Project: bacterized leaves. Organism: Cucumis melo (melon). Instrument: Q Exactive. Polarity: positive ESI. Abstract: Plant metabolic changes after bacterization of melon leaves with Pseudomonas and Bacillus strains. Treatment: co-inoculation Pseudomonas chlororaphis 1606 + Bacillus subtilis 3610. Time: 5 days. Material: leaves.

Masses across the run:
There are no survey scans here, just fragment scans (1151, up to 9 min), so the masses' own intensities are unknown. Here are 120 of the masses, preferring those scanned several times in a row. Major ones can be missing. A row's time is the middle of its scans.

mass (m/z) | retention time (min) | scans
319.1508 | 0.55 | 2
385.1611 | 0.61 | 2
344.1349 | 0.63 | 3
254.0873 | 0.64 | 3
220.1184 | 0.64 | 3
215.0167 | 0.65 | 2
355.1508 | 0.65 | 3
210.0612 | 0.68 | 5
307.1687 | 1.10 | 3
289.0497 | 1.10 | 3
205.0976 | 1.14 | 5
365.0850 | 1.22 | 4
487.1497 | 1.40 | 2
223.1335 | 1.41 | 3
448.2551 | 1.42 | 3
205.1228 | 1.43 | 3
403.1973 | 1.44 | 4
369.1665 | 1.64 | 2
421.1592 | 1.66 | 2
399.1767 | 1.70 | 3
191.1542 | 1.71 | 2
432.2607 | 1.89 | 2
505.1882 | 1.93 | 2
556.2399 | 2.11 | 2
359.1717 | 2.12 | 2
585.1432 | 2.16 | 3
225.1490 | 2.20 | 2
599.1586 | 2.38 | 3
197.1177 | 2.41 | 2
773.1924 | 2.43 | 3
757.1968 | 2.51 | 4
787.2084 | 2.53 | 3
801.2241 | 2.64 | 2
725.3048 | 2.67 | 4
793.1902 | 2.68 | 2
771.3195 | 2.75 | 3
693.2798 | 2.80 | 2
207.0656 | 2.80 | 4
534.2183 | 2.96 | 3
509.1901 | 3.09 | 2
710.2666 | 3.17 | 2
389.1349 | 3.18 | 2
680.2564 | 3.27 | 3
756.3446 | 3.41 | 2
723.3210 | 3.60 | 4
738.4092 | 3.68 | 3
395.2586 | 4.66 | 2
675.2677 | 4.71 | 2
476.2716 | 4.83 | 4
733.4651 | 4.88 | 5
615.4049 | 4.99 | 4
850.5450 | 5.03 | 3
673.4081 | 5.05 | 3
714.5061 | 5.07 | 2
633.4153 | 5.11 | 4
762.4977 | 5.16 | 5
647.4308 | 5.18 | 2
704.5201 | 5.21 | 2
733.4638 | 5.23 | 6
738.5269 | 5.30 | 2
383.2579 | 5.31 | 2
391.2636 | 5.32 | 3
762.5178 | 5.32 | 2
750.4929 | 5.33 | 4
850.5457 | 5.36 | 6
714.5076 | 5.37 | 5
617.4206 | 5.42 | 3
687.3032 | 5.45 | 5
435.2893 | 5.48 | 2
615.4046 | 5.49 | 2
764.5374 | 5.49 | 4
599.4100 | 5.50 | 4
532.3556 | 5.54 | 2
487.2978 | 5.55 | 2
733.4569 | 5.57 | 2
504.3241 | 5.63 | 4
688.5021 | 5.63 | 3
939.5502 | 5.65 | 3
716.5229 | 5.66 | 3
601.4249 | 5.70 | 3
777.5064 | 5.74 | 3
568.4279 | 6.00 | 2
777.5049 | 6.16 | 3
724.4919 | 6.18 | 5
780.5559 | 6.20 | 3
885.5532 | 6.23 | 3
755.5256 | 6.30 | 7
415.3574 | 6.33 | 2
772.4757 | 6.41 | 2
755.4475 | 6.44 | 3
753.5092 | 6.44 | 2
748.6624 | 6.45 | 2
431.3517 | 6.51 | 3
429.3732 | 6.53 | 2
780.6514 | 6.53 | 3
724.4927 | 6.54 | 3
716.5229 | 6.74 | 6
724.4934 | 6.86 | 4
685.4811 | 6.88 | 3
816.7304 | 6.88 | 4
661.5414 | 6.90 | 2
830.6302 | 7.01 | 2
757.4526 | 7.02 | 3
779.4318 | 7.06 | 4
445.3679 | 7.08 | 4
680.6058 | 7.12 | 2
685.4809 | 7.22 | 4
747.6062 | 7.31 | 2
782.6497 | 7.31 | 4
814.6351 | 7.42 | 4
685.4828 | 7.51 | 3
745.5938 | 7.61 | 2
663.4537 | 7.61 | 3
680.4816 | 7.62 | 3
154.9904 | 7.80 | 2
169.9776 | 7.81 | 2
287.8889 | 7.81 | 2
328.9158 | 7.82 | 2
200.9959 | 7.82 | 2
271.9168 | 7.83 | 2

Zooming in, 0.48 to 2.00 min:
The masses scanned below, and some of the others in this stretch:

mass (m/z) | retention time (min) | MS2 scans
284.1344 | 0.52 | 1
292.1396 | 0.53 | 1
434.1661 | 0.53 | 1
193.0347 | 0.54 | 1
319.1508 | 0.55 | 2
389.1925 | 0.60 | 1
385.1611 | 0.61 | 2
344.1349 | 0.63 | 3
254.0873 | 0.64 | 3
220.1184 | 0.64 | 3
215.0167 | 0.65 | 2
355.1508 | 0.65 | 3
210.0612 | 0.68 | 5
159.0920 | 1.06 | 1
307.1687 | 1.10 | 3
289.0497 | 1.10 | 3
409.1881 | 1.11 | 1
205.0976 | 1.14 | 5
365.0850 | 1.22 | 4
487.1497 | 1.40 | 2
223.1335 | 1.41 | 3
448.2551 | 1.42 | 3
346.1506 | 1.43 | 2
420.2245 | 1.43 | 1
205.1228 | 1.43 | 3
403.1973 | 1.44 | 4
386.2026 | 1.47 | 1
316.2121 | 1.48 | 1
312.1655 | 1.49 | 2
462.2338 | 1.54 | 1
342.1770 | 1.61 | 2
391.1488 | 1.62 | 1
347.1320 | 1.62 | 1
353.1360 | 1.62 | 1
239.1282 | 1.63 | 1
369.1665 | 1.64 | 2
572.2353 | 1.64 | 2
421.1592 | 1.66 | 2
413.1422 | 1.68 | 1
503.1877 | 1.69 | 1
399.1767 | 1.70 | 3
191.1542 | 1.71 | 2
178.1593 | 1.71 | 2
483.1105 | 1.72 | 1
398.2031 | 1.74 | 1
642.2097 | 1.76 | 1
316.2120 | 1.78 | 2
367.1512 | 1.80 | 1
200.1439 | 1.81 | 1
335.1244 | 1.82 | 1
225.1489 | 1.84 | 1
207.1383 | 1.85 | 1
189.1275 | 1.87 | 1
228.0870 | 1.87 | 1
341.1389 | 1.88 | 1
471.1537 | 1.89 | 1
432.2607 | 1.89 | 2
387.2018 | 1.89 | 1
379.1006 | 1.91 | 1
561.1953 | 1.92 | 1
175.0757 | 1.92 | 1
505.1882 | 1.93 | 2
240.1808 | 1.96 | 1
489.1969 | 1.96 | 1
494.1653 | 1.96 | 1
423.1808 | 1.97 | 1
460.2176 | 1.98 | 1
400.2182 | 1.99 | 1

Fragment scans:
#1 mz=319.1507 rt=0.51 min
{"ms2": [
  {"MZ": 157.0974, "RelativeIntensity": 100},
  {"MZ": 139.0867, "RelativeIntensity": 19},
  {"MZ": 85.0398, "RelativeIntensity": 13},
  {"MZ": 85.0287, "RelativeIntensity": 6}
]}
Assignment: Ion formula probably C13H23N2O7+. Confidence 0.64.
Peak formulas, by exact mass:
  m/z 85.0287 C4H5O2+
  m/z 85.0398 C3H5N2O+
  m/z 139.0867 C7H11N2O+
  m/z 157.0974 C7H13N2O2+

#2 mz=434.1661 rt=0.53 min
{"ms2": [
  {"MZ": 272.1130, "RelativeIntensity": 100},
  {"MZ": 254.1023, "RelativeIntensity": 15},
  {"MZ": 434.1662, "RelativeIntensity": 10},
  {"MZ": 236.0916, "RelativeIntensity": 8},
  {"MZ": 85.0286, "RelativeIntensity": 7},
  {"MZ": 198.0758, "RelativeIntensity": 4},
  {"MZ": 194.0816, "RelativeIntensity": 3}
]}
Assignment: Ion formula probably C18H28NO11+. Confidence 0.90.
Peak formulas, by exact mass:
  m/z 85.0286 C4H5O2+
  m/z 236.0916 C12H14NO4+
  m/z 254.1023 C12H16NO5+
  m/z 272.1130 C12H18NO6+
  m/z 434.1662 C18H28NO11+ (precursor)

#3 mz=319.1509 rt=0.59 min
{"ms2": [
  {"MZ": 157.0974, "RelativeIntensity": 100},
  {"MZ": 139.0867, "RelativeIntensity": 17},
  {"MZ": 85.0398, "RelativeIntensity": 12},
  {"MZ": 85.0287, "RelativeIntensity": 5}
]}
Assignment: Ion formula probably C13H23N2O7+. Confidence 0.64.
Peak formulas, by exact mass:
  m/z 85.0287 C4H5O2+
  m/z 85.0398 C3H5N2O+
  m/z 139.0867 C7H11N2O+
  m/z 157.0974 C7H13N2O2+

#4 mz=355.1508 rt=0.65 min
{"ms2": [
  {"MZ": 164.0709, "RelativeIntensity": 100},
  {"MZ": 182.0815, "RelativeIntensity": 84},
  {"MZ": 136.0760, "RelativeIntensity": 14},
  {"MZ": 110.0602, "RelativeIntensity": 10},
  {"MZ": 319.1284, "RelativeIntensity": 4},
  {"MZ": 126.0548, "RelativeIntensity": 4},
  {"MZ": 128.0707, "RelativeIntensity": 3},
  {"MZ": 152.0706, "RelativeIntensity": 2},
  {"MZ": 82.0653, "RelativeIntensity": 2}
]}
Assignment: Ion formula probably C16H23N2O7+. This ion alone may not settle the call. Confidence 0.78.
Peak formulas, by exact mass:
  m/z 110.0602 C6H8NO+
  m/z 136.0760 C8H10NO+
  m/z 164.0709 C9H10NO2+
  m/z 182.0815 C9H12NO3+

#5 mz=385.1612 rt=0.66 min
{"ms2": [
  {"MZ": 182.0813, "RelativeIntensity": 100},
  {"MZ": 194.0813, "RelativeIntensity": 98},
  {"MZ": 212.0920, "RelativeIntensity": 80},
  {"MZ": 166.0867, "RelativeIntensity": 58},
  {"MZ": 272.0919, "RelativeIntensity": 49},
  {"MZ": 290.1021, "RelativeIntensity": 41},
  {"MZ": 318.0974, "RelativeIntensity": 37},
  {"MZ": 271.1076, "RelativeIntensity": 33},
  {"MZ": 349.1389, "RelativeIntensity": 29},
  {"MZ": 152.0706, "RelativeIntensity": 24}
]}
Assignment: The ion is C17H25N2O8+. This ion alone may not settle the call. Confidence 0.96.
Peak formulas, by exact mass:
  m/z 152.0706 C8H10NO2+
  m/z 166.0867 C9H12NO2+
  m/z 182.0813 C9H12NO3+
  m/z 194.0813 C10H12NO3+
  m/z 212.0920 C10H14NO4+
  m/z 271.1076 C15H15N2O3+
  m/z 272.0919 C15H14NO4+
  m/z 290.1021 C15H16NO5+
  m/z 318.0974 C16H16NO6+
  m/z 349.1389 C17H21N2O6+ loss of 2 H2O

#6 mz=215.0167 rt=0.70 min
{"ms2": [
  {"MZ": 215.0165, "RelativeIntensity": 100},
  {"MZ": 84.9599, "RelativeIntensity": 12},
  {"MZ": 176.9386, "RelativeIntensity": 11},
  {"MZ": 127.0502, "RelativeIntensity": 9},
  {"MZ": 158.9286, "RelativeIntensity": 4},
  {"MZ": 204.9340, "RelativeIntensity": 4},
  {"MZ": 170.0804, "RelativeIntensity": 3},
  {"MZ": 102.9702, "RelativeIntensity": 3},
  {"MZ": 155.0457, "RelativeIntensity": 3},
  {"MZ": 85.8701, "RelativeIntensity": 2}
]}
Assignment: The ion is C6H8NaO7+. This ion alone may not settle the call.

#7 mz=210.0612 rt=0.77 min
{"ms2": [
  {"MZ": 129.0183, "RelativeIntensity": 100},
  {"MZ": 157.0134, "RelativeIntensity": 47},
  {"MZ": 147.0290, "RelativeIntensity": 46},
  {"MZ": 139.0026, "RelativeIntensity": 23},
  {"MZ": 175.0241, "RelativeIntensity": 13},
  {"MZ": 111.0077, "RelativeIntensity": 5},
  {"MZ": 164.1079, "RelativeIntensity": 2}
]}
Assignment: Level 2: Citric acid | C6H8O7 | [M+NH4]+ | O=C(O)CC(O)(CC(=O)O)C(=O)O. Belongs to Organic acids and derivatives / Carboxylic acids and derivatives.
Peak formulas, by exact mass:
  m/z 111.0077 C5H3O3+
  m/z 129.0183 C5H5O4+
  m/z 147.0290 C5H7O5+ loss of CH5NO2
  m/z 157.0134 C6H5O5+ loss of 2 H2O + NH3
  m/z 175.0241 C6H7O6+ loss of H2O + NH3

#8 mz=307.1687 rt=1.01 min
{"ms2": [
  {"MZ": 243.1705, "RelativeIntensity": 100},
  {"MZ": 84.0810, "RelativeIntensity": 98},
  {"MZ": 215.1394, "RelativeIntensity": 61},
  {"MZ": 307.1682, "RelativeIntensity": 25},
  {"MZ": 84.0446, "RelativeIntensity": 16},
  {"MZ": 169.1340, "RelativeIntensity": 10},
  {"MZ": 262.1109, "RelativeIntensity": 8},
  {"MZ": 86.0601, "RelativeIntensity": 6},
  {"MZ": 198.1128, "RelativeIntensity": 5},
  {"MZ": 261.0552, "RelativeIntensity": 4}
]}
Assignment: Candidate ion formulas, none certain: C13H27N2O4S+ 0.75. The first would be C13H26N2O4S as [M+H]+. If C13H27N2O4S+: fragments: 262.1109 C11H20NO4S+, 243.1705 C12H23N2O3+, 215.1394 C10H19N2O3+, 198.1128 C10H16NO3+, 169.1340 C9H17N2O+, 86.0601 C4H8NO+, 84.0810 C5H10N+, 84.0446 C4H6NO+.

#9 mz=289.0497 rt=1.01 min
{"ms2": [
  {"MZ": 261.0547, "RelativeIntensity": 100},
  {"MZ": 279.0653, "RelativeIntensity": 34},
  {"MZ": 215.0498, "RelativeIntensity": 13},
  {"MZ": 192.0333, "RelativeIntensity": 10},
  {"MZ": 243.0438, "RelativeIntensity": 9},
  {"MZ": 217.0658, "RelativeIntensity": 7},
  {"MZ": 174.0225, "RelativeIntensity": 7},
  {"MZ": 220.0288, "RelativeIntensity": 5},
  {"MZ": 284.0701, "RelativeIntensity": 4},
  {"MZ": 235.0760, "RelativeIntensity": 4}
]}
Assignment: Losses from the precursor: CO to 261.0547, C2H2O3 to 215.0498.

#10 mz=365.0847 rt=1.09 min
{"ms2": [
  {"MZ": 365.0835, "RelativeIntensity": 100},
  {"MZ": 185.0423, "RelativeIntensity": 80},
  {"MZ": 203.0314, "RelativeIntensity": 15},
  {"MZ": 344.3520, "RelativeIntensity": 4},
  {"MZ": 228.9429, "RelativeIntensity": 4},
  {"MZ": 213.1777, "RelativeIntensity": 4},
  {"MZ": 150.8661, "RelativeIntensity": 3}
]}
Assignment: Ion formula probably C15H18NaO9+. Confidence 0.83.
Chance of each structure for C15H18O9 [M+Na]+:
  Caffeic acid 3-glucoside, O=C(O)C=Cc1ccc(O)c(OC2OC(CO)C(O)C(O)C2O)c1: 0.16
  Glucocaffeic acid, O=C(O)C=Cc1ccc(OC2OC(CO)C(O)C(O)C2O)c(O)c1: 0.05
  O=C(O)C(=Cc1ccc(O)cc1)OC1OC(CO)C(O)C(O)C1O: 0.04
  not listed: 0.75
Peak formulas, by exact mass:
  m/z 185.0423 C6H10NaO5+
  m/z 203.0314 C9H8NaO4+
  m/z 365.0835 C15H18NaO9+ (precursor)

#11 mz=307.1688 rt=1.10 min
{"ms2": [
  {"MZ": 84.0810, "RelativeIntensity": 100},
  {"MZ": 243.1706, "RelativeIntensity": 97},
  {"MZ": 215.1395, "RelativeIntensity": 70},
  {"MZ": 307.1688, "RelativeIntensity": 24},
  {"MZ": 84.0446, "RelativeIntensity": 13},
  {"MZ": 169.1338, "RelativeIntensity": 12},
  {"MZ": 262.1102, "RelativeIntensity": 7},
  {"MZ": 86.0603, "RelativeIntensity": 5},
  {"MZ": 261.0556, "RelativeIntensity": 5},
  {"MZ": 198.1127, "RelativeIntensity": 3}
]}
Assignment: Candidate ion formulas, none certain: C13H27N2O4S+ 0.79. The first would be C13H26N2O4S as [M+H]+. If C13H27N2O4S+: fragment formulas: 262.1102 C11H20NO4S+, 243.1706 C12H23N2O3+, 215.1395 C10H19N2O3+, 169.1338 C9H17N2O+, 86.0603 C4H8NO+, 84.0810 C5H10N+, 84.0446 C4H6NO+.

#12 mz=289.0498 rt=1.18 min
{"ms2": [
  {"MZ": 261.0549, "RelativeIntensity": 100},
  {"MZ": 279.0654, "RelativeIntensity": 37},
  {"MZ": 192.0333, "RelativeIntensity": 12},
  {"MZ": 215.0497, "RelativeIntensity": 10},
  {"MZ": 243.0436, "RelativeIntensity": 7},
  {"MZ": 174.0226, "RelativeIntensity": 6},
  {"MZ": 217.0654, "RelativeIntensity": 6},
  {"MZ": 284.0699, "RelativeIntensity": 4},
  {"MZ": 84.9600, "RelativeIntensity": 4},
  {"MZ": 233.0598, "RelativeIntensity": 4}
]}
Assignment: Losses from the precursor: CO to 261.0549, C2H2O3 to 215.0497.

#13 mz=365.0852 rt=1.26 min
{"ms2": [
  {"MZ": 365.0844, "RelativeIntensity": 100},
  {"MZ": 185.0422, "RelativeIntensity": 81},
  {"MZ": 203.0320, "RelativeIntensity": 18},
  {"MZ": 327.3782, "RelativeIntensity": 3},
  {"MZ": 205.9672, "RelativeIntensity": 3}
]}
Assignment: C15H18NaO9+; most likely C15H18O9 as [M+Na]+. No structure assigned. Confidence 0.71.
Chance of each structure for C15H18O9 [M+Na]+:
  Caffeic acid 3-glucoside, O=C(O)C=Cc1ccc(O)c(OC2OC(CO)C(O)C(O)C2O)c1: 0.18
  Glucocaffeic acid, O=C(O)C=Cc1ccc(OC2OC(CO)C(O)C(O)C2O)c(O)c1: 0.07
  O=C(O)C(=Cc1ccc(O)cc1)OC1OC(CO)C(O)C(O)C1O: 0.04
  not listed: 0.71
Peak formulas, by exact mass:
  m/z 185.0422 C6H10NaO5+
  m/z 203.0320 C9H8NaO4+
  m/z 365.0844 C15H18NaO9+ (precursor)

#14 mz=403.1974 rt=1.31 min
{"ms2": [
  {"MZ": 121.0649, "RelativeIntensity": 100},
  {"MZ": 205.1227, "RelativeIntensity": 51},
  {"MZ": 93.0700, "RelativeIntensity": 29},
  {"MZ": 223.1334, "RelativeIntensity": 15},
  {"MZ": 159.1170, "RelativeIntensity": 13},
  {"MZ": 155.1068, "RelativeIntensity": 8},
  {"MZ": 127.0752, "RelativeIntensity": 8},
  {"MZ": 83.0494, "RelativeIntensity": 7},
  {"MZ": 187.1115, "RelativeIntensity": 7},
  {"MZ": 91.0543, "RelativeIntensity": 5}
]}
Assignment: C19H31O9+; most likely C19H30O9 as [M+H]+. No structure assigned. Confidence 0.84.
Peak formulas, by exact mass:
  m/z 83.0494 C5H7O+
  m/z 91.0543 C7H7+
  m/z 93.0700 C7H9+
  m/z 121.0649 C8H9O+
  m/z 127.0752 C7H11O2+
  m/z 155.1068 C9H15O2+
  m/z 159.1170 C12H15+
  m/z 187.1115 C13H15O+
  m/z 205.1227 C13H17O2+
  m/z 223.1334 C13H19O3+

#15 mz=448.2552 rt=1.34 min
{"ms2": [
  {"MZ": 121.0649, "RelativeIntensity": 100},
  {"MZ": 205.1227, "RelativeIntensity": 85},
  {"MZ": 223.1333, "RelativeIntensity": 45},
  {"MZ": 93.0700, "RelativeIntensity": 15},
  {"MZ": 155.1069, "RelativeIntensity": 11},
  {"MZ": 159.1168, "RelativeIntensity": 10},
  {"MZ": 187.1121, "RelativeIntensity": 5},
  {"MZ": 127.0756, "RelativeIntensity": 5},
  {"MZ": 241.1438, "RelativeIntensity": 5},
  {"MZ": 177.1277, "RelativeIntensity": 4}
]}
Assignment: Ion formula probably C21H38NO9+. Confidence 0.60.
Peak formulas, by exact mass:
  m/z 93.0700 C7H9+
  m/z 121.0649 C8H9O+
  m/z 127.0756 C7H11O2+
  m/z 155.1069 C9H15O2+
  m/z 159.1168 C12H15+
  m/z 177.1277 C12H17O+
  m/z 187.1121 C13H15O+
  m/z 205.1227 C13H17O2+
  m/z 223.1333 C13H19O3+
  m/z 241.1438 C13H21O4+

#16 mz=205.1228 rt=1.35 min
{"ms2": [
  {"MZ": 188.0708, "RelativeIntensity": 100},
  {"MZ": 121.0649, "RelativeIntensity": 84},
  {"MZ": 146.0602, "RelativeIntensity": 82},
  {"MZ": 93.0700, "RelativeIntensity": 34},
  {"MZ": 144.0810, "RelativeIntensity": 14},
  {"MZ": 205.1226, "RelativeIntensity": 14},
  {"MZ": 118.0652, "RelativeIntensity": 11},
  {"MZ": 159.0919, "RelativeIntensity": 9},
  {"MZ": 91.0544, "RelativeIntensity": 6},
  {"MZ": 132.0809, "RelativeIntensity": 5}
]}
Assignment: The ion is C13H17O2+. A better scan would help confirm this. Some main peaks are unassigned, so the spectrum may be mixed.

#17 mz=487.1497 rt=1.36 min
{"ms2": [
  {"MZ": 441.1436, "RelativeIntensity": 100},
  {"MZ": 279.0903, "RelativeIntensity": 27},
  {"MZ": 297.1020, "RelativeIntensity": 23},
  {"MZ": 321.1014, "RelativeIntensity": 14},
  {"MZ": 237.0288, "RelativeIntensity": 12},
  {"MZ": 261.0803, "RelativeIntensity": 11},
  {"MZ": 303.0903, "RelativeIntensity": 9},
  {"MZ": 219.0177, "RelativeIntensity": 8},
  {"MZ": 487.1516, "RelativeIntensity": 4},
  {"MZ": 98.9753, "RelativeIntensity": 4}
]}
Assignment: Losses from the precursor: CH2O2 to 441.1436. Candidate ion formulas, none certain: C19H27N4O9S+ 0.31.

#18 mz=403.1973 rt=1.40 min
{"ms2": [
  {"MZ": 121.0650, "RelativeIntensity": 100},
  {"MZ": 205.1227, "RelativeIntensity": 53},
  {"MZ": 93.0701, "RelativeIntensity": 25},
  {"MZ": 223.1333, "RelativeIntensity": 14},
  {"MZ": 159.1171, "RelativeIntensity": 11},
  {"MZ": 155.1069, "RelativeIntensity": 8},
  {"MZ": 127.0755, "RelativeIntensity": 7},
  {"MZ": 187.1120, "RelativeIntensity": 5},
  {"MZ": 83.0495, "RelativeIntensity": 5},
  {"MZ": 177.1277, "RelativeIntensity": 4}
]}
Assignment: C19H31O9+; most likely C19H30O9 as [M+H]+. No structure assigned. Confidence 0.84.
Peak formulas, by exact mass:
  m/z 83.0495 C5H7O+
  m/z 93.0701 C7H9+
  m/z 121.0650 C8H9O+
  m/z 127.0755 C7H11O2+
  m/z 155.1069 C9H15O2+
  m/z 159.1171 C12H15+
  m/z 187.1120 C13H15O+
  m/z 205.1227 C13H17O2+
  m/z 223.1333 C13H19O3+

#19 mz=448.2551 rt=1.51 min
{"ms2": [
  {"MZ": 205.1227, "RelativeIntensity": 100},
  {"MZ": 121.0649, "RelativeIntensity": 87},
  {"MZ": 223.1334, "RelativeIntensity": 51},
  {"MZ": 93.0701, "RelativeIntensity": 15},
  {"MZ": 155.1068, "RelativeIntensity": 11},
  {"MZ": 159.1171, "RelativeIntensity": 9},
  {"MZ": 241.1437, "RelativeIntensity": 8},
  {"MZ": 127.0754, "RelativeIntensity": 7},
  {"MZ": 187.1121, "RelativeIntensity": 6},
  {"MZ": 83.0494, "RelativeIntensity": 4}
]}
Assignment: Ion formula probably C21H38NO9+. Confidence 0.60.
Peak formulas, by exact mass:
  m/z 83.0494 C5H7O+
  m/z 93.0701 C7H9+
  m/z 121.0649 C8H9O+
  m/z 127.0754 C7H11O2+
  m/z 155.1068 C9H15O2+
  m/z 159.1171 C12H15+
  m/z 187.1121 C13H15O+
  m/z 205.1227 C13H17O2+
  m/z 223.1334 C13H19O3+
  m/z 241.1437 C13H21O4+

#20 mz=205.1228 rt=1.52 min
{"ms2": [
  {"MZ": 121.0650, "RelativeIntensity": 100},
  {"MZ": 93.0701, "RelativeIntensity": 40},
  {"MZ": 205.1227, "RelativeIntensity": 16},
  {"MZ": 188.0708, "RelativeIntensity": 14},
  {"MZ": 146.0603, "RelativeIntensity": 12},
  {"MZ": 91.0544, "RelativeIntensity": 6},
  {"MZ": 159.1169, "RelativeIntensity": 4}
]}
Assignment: The ion is C13H17O2+. A better scan would help confirm this. Confidence 0.98.
Peak formulas, by exact mass:
  m/z 91.0544 C7H7+
  m/z 93.0701 C7H9+
  m/z 121.0650 C8H9O+ loss of C5H8O
  m/z 159.1169 C12H15+ loss of CH2O2
  m/z 205.1227 C13H17O2+ (precursor)

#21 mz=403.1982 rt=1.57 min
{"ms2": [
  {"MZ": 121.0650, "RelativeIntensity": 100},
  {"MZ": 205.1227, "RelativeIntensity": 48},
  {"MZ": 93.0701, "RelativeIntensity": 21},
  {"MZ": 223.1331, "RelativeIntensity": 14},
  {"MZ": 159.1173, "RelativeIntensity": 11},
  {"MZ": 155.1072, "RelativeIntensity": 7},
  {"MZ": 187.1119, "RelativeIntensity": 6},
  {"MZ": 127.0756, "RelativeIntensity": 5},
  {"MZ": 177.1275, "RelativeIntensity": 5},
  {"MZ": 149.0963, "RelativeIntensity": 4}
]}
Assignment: C19H31O9+; most likely C19H30O9 as [M+H]+. No structure assigned. Confidence 0.84.
Peak formulas, by exact mass:
  m/z 93.0701 C7H9+
  m/z 121.0650 C8H9O+
  m/z 127.0756 C7H11O2+
  m/z 149.0963 C10H13O+
  m/z 155.1072 C9H15O2+
  m/z 159.1173 C12H15+
  m/z 177.1275 C12H17O+
  m/z 187.1119 C13H15O+
  m/z 205.1227 C13H17O2+
  m/z 223.1331 C13H19O3+

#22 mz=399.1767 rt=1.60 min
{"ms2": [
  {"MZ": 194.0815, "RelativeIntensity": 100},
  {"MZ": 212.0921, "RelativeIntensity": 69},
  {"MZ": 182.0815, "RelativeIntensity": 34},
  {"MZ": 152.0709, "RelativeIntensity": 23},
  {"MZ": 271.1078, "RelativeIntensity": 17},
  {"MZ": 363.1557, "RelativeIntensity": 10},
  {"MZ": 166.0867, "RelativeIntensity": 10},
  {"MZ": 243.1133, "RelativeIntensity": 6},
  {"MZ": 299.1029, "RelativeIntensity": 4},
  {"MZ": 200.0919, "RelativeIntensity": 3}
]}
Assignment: Ion formula probably C18H27N2O8+. Confidence 0.84.
Peak formulas, by exact mass:
  m/z 152.0709 C8H10NO2+
  m/z 166.0867 C9H12NO2+
  m/z 182.0815 C9H12NO3+
  m/z 194.0815 C10H12NO3+
  m/z 212.0921 C10H14NO4+
  m/z 271.1078 C15H15N2O3+
  m/z 299.1029 C16H15N2O4+
  m/z 363.1557 C18H23N2O6+ loss of 2 H2O

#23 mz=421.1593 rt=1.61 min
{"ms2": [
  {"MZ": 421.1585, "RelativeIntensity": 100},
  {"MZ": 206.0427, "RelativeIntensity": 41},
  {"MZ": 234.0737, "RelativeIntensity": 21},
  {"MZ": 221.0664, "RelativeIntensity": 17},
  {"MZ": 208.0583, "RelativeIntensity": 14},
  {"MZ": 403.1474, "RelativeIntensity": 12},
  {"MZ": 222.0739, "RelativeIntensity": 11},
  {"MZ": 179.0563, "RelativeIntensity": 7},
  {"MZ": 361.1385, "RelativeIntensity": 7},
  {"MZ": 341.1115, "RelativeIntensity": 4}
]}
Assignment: Ion formula probably C18H26N2NaO8+. Confidence 0.60.
Peak formulas, by exact mass:
  m/z 206.0427 C8H9NNaO4+
  m/z 208.0583 C8H11NNaO4+
  m/z 221.0664 C8H13O7+
  m/z 222.0739 C9H13NNaO4+
  m/z 234.0737 C10H13NNaO4+
  m/z 361.1385 C16H22N2NaO6+ loss of C2H4O2
  m/z 403.1474 C18H24N2NaO7+ loss of H2O
  m/z 421.1585 C18H26N2NaO8+ (precursor)

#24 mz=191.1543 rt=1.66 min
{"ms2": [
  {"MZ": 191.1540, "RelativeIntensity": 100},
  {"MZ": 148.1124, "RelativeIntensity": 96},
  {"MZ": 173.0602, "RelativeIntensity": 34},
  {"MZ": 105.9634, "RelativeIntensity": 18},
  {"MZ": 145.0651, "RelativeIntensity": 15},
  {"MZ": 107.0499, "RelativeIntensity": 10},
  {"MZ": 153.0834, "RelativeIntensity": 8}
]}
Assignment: Ion formula probably C12H19N2+. Confidence 0.68.
Chance of each structure for C12H18N2 [M+H]+:
  1-(2,3-dimethylphenyl)piperazine, Cc1cccc(N2CCNCC2)c1C: 0.06
  1-(2,6-dimethylphenyl)piperazine, Cc1cccc(C)c1N1CCNCC1: 0.05
  1-(2,4-dimethylphenyl)piperazine, Cc1ccc(N2CCNCC2)c(C)c1: 0.04
  1-(3,4-dimethylphenyl)piperazine, Cc1ccc(N2CCNCC2)cc1C: 0.04
  not listed: 0.81
Peak formulas, by exact mass:
  m/z 148.1124 C10H14N+ loss of C2H5N
  m/z 191.1540 C12H19N2+ (precursor)

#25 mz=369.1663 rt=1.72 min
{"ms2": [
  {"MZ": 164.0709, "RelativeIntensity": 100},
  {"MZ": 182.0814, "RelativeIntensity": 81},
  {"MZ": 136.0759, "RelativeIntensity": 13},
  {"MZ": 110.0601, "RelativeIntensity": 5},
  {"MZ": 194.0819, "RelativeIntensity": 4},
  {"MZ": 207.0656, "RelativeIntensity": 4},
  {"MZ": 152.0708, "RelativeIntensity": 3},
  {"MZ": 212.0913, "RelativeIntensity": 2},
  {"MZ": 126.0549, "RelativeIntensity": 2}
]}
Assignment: Ion formula probably C17H25N2O7+. This ion alone may not settle the call. Confidence 0.90.
Peak formulas, by exact mass:
  m/z 110.0601 C6H8NO+
  m/z 136.0759 C8H10NO+
  m/z 164.0709 C9H10NO2+
  m/z 182.0814 C9H12NO3+

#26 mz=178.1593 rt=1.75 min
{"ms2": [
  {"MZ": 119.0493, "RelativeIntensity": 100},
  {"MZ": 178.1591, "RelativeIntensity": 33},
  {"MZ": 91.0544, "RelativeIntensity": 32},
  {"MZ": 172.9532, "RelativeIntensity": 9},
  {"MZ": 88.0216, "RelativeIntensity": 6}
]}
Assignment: Ion formula probably C12H20N+. A better scan would help confirm this.

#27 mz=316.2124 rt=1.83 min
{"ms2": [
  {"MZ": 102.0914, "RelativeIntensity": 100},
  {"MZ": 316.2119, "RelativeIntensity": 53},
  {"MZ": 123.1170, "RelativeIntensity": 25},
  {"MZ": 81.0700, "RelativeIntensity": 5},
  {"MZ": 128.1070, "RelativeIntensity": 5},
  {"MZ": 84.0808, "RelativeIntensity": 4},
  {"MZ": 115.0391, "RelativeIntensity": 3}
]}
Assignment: C16H30NO5+; most likely C16H29NO5 as [M+H]+. No structure assigned. Confidence 0.91. Class: Fatty Acyls.
Chance of each structure for C16H29NO5 [M+H]+:
  COC(=O)CCC(=O)OCCN1C(C)(C)CC(O)CC1(C)C: 0.11
  CC1(C)CC(OC(=O)CCCC(=O)O)CC(C)(C)N1CCO (in silico): 0.03
  COC(=O)CCC(=O)OC1CC(C)(C)N(CCO)C(C)(C)C1 (in silico): 0.03
  not listed: 0.83
Peak formulas, by exact mass:
  m/z 81.0700 C6H9+
  m/z 84.0808 C5H10N+
  m/z 102.0914 C5H12NO+
  m/z 123.1170 C9H15+
  m/z 128.1070 C7H14NO+
  m/z 316.2119 C16H30NO5+ (precursor)

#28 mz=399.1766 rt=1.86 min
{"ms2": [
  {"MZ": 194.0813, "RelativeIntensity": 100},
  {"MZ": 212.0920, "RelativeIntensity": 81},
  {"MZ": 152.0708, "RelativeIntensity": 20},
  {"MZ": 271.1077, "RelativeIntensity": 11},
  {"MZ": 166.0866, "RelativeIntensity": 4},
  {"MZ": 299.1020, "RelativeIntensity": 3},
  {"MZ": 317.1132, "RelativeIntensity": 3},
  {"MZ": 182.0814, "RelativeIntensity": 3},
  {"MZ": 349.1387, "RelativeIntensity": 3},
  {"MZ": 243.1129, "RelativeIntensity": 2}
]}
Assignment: C18H27N2O8+; most likely C18H26N2O8 as [M+H]+. No structure assigned. Confidence 0.74.
Peak formulas, by exact mass:
  m/z 152.0708 C8H10NO2+
  m/z 166.0866 C9H12NO2+
  m/z 194.0813 C10H12NO3+
  m/z 212.0920 C10H14NO4+
  m/z 271.1077 C15H15N2O3+

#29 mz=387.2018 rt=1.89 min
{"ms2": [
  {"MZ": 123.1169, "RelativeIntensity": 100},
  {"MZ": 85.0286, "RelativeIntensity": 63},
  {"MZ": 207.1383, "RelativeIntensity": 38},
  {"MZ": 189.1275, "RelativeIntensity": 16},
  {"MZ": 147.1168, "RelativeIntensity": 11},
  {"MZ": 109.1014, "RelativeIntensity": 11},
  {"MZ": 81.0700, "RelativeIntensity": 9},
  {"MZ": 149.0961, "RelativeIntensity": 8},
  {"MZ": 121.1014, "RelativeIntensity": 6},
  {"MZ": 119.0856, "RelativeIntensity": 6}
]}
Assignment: C19H31O8+; most likely C19H30O8 as [M+H]+. No structure assigned. Confidence 0.90. Class: Prenol lipids.
Chance of each structure for C19H30O8 [M+H]+:
  CC(=O)C=C(O)C1=C(C)CC(OC2OC(CO)C(O)C(O)C2O)CC1(C)C: 0.32
  CC(=O)C=CC12OC1(C)CC(OC1OC(CO)C(O)C(O)C1O)CC2(C)C: 0.11
  Citroside A, CC(=O)C=C=C1C(C)(C)CC(O)CC1(C)OC1OC(CO)C(O)C(O)C1O: 0.04
  not listed: 0.53
Peak formulas, by exact mass:
  m/z 81.0700 C6H9+
  m/z 85.0286 C4H5O2+
  m/z 109.1014 C8H13+
  m/z 119.0856 C9H11+
  m/z 121.1014 C9H13+
  m/z 123.1169 C9H15+
  m/z 147.1168 C11H15+
  m/z 149.0961 C10H13O+
  m/z 189.1275 C13H17O+
  m/z 207.1383 C13H19O2+

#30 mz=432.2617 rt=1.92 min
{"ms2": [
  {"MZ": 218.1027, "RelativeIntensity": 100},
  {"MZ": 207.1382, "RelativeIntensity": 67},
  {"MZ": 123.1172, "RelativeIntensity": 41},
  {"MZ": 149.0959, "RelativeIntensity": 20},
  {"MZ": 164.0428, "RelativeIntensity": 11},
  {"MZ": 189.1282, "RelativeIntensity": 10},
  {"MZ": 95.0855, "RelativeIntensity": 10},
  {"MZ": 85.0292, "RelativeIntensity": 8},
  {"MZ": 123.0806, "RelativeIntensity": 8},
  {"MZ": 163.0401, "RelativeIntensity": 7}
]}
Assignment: Ion formula probably C21H38NO8+. A better scan would help confirm this. Confidence 0.69.
Peak formulas, by exact mass:
  m/z 85.0292 C4H5O2+
  m/z 95.0855 C7H11+
  m/z 123.0806 C8H11O+
  m/z 123.1172 C9H15+
  m/z 149.0959 C10H13O+
  m/z 163.0401 C9H7O3+
  m/z 189.1282 C13H17O+
  m/z 207.1382 C13H19O2+
  m/z 218.1027 C9H16NO5+

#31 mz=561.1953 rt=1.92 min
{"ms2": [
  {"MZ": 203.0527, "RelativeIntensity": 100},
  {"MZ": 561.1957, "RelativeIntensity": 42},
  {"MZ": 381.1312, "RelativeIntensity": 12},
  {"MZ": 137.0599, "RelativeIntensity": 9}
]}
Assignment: Likely Tanegoside (Not validated), COc1cc(C2OCC(C(OC3OC(CO)C(O)C(O)C3O)c3ccc(O)c(OC)c3)C2CO)ccc1O or a close isomer (C26H34O12, [M+Na]+). Confidence 0.86. Class: Lignan glycosides.
Chance of each structure for C26H34O12 [M+Na]+:
  Tanegoside (Not validated), COc1cc(C2OCC(C(OC3OC(CO)C(O)C(O)C3O)c3ccc(O)c(OC)c3)C2CO)ccc1O: 0.18
  not listed: 0.82
Peak formulas, by exact mass:
  m/z 137.0599 C8H9O2+
  m/z 203.0527 C6H12NaO6+
  m/z 381.1312 C20H22NaO6+
  m/z 561.1957 C26H34NaO12+ (precursor)

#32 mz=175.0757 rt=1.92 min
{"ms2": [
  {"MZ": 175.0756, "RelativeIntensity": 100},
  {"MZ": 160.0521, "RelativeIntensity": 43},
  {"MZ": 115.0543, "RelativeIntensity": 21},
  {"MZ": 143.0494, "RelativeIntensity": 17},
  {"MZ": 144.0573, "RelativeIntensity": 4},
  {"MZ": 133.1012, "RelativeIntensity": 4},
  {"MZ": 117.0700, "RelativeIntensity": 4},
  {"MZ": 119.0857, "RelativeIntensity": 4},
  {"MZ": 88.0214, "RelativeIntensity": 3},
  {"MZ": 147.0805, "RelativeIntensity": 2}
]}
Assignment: The ion is C11H11O2+. Confidence 1.00.
Peak formulas, by exact mass:
  m/z 115.0543 C9H7+ loss of C2H4O2
  m/z 117.0700 C9H9+ loss of C2H2O2
  m/z 119.0857 C9H11+ loss of C2O2
  m/z 143.0494 C10H7O+ loss of CH4O
  m/z 147.0805 C10H11O+ loss of CO
  m/z 160.0521 C10H8O2+•
  m/z 175.0756 C11H11O2+ (precursor)

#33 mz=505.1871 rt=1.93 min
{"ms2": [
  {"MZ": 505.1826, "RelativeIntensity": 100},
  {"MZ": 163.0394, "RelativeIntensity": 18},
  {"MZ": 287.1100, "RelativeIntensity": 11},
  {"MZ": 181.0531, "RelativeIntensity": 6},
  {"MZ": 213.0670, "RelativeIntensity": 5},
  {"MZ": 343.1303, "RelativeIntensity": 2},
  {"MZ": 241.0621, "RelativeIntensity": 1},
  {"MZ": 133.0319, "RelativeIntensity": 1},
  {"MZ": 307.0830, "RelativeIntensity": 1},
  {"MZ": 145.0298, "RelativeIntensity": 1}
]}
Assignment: Candidate ion formulas, none certain: C24H34NaO8S+ 0.52. The first would be C24H34O8S as [M+Na]+. If C24H34NaO8S+: fragment formulas: 307.0830 C10H20NaO7S+, 181.0531 C6H13O4S+, 163.0394 C9H7O3+, 133.0319 C5H9O2S+.

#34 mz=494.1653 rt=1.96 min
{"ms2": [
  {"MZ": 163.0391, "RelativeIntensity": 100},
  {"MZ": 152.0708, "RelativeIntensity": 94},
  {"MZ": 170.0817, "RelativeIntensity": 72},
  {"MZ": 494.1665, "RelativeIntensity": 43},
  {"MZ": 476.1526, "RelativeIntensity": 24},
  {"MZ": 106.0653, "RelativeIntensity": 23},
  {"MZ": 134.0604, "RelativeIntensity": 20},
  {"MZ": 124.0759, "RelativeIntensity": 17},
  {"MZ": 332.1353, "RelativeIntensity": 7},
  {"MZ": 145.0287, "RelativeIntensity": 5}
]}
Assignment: C23H28NO11+; most likely C23H27NO11 as [M+H]+. No structure assigned. Confidence 0.91.
Chance of each structure for C23H27NO11 [M+H]+:
  Cc1ncc(COC2OC(COC(=O)C=Cc3ccc(O)c(O)c3)C(O)C(O)C2O)c(CO)c1O (in silico): 0.13
  not listed: 0.87
Peak formulas, by exact mass:
  m/z 106.0653 C7H8N+
  m/z 124.0759 C7H10NO+
  m/z 134.0604 C8H8NO+
  m/z 145.0287 C9H5O2+
  m/z 152.0708 C8H10NO2+
  m/z 163.0391 C9H7O3+
  m/z 170.0817 C8H12NO3+
  m/z 332.1353 C14H22NO8+
  m/z 494.1665 C23H28NO11+ (precursor)

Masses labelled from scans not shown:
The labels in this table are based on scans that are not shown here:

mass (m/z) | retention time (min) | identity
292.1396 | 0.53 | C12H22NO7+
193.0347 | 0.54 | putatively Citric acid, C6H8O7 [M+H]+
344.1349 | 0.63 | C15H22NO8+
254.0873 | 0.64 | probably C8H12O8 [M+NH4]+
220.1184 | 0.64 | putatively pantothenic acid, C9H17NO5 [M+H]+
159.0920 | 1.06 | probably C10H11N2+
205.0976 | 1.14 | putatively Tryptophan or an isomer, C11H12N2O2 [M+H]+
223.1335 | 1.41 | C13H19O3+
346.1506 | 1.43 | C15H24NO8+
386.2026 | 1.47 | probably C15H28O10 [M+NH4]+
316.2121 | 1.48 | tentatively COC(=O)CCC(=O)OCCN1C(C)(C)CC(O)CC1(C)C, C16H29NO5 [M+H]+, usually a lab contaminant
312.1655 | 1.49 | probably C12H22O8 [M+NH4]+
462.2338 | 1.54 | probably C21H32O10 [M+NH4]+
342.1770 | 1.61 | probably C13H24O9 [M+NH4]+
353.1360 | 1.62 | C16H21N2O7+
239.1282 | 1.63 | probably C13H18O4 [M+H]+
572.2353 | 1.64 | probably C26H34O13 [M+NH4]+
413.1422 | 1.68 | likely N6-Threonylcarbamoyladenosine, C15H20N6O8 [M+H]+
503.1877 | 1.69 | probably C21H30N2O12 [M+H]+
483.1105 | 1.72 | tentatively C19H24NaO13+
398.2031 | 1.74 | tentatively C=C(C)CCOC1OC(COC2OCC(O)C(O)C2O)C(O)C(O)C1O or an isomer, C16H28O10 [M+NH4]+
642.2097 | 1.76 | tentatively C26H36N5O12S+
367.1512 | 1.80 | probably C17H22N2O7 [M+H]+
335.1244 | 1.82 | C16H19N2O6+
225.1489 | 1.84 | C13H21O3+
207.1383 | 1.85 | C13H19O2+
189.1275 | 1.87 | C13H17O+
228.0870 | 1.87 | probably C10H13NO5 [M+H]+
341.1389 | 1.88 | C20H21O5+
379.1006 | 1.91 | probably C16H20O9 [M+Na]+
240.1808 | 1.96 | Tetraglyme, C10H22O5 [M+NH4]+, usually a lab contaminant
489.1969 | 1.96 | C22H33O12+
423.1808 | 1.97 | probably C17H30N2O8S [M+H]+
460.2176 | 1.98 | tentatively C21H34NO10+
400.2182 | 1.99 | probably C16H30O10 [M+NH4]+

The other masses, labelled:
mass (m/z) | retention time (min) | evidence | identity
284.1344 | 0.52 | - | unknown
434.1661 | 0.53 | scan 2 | tentatively C18H28NO11+
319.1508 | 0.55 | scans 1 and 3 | tentatively C13H23N2O7+
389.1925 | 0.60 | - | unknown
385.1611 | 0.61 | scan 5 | probably C17H25N2O8+
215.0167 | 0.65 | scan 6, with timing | probably [M+Na]+ of the molecule that gives 210.0612 (putatively Citric acid)
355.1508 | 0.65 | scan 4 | tentatively C16H23N2O7+
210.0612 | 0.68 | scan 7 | putatively Citric acid, C6H8O7 [M+NH4]+
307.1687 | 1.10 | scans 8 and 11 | unknown
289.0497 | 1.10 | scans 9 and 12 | unknown
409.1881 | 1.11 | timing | probably [2M+H]+ of the molecule that gives 205.0976 (putatively Tryptophan or an isomer)
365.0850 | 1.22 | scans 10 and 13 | probably C15H18O9 [M+Na]+
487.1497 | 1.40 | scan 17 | unknown
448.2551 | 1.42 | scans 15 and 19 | tentatively C21H38NO9+
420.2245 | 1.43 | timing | probably [M+NH4]+ of the molecule that gives 403.1973 (C19H30O9)
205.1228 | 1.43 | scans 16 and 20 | probably C13H17O2+ (the spectrum may be mixed)
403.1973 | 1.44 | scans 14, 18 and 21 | probably C19H30O9 [M+H]+
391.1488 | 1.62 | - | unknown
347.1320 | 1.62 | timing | probably [M+Na]+ of the molecule that gives 342.1770 (C13H24O9)
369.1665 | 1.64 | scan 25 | tentatively C17H25N2O7+
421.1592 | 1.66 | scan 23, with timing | probably [M+Na]+ of the molecule that gives 399.1767 (C18H26N2O8)
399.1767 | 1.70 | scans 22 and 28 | probably C18H26N2O8 [M+H]+
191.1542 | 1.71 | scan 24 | tentatively C12H19N2+
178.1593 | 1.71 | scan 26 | tentatively C12H20N+
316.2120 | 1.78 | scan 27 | probably C16H29NO5 [M+H]+
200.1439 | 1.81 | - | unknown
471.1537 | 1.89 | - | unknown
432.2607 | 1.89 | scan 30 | tentatively C21H38NO8+
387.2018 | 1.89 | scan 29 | probably C19H30O8 [M+H]+
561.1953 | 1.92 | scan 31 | likely Tanegoside (Not validated) or an isomer, C26H34O12 [M+Na]+
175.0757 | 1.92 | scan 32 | C11H11O2+
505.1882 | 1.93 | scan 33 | unknown
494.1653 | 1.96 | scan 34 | probably C23H27NO11 [M+H]+

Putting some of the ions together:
- At 0.68 min, 2 masses probably come from one molecule, putatively Citric acid (C6H8O7): 210.0612 [M+NH4]+ and 215.0167 [M+Na]+.
- At 1.14 min, 2 masses probably come from one molecule, putatively Tryptophan or an isomer (C11H12N2O2): 205.0976 [M+H]+ and 409.1881 [2M+H]+.
- At 1.44 min, 2 masses probably come from one molecule, C19H30O9: 403.1973 [M+H]+ and 420.2245 [M+NH4]+.
- At 1.61 min, 2 masses probably come from one molecule, C13H24O9: 342.1770 [M+NH4]+ and 347.1320 [M+Na]+.
- At 1.70 min, 2 masses probably come from one molecule, C18H26N2O8: 399.1767 [M+H]+ and 421.1592 [M+Na]+.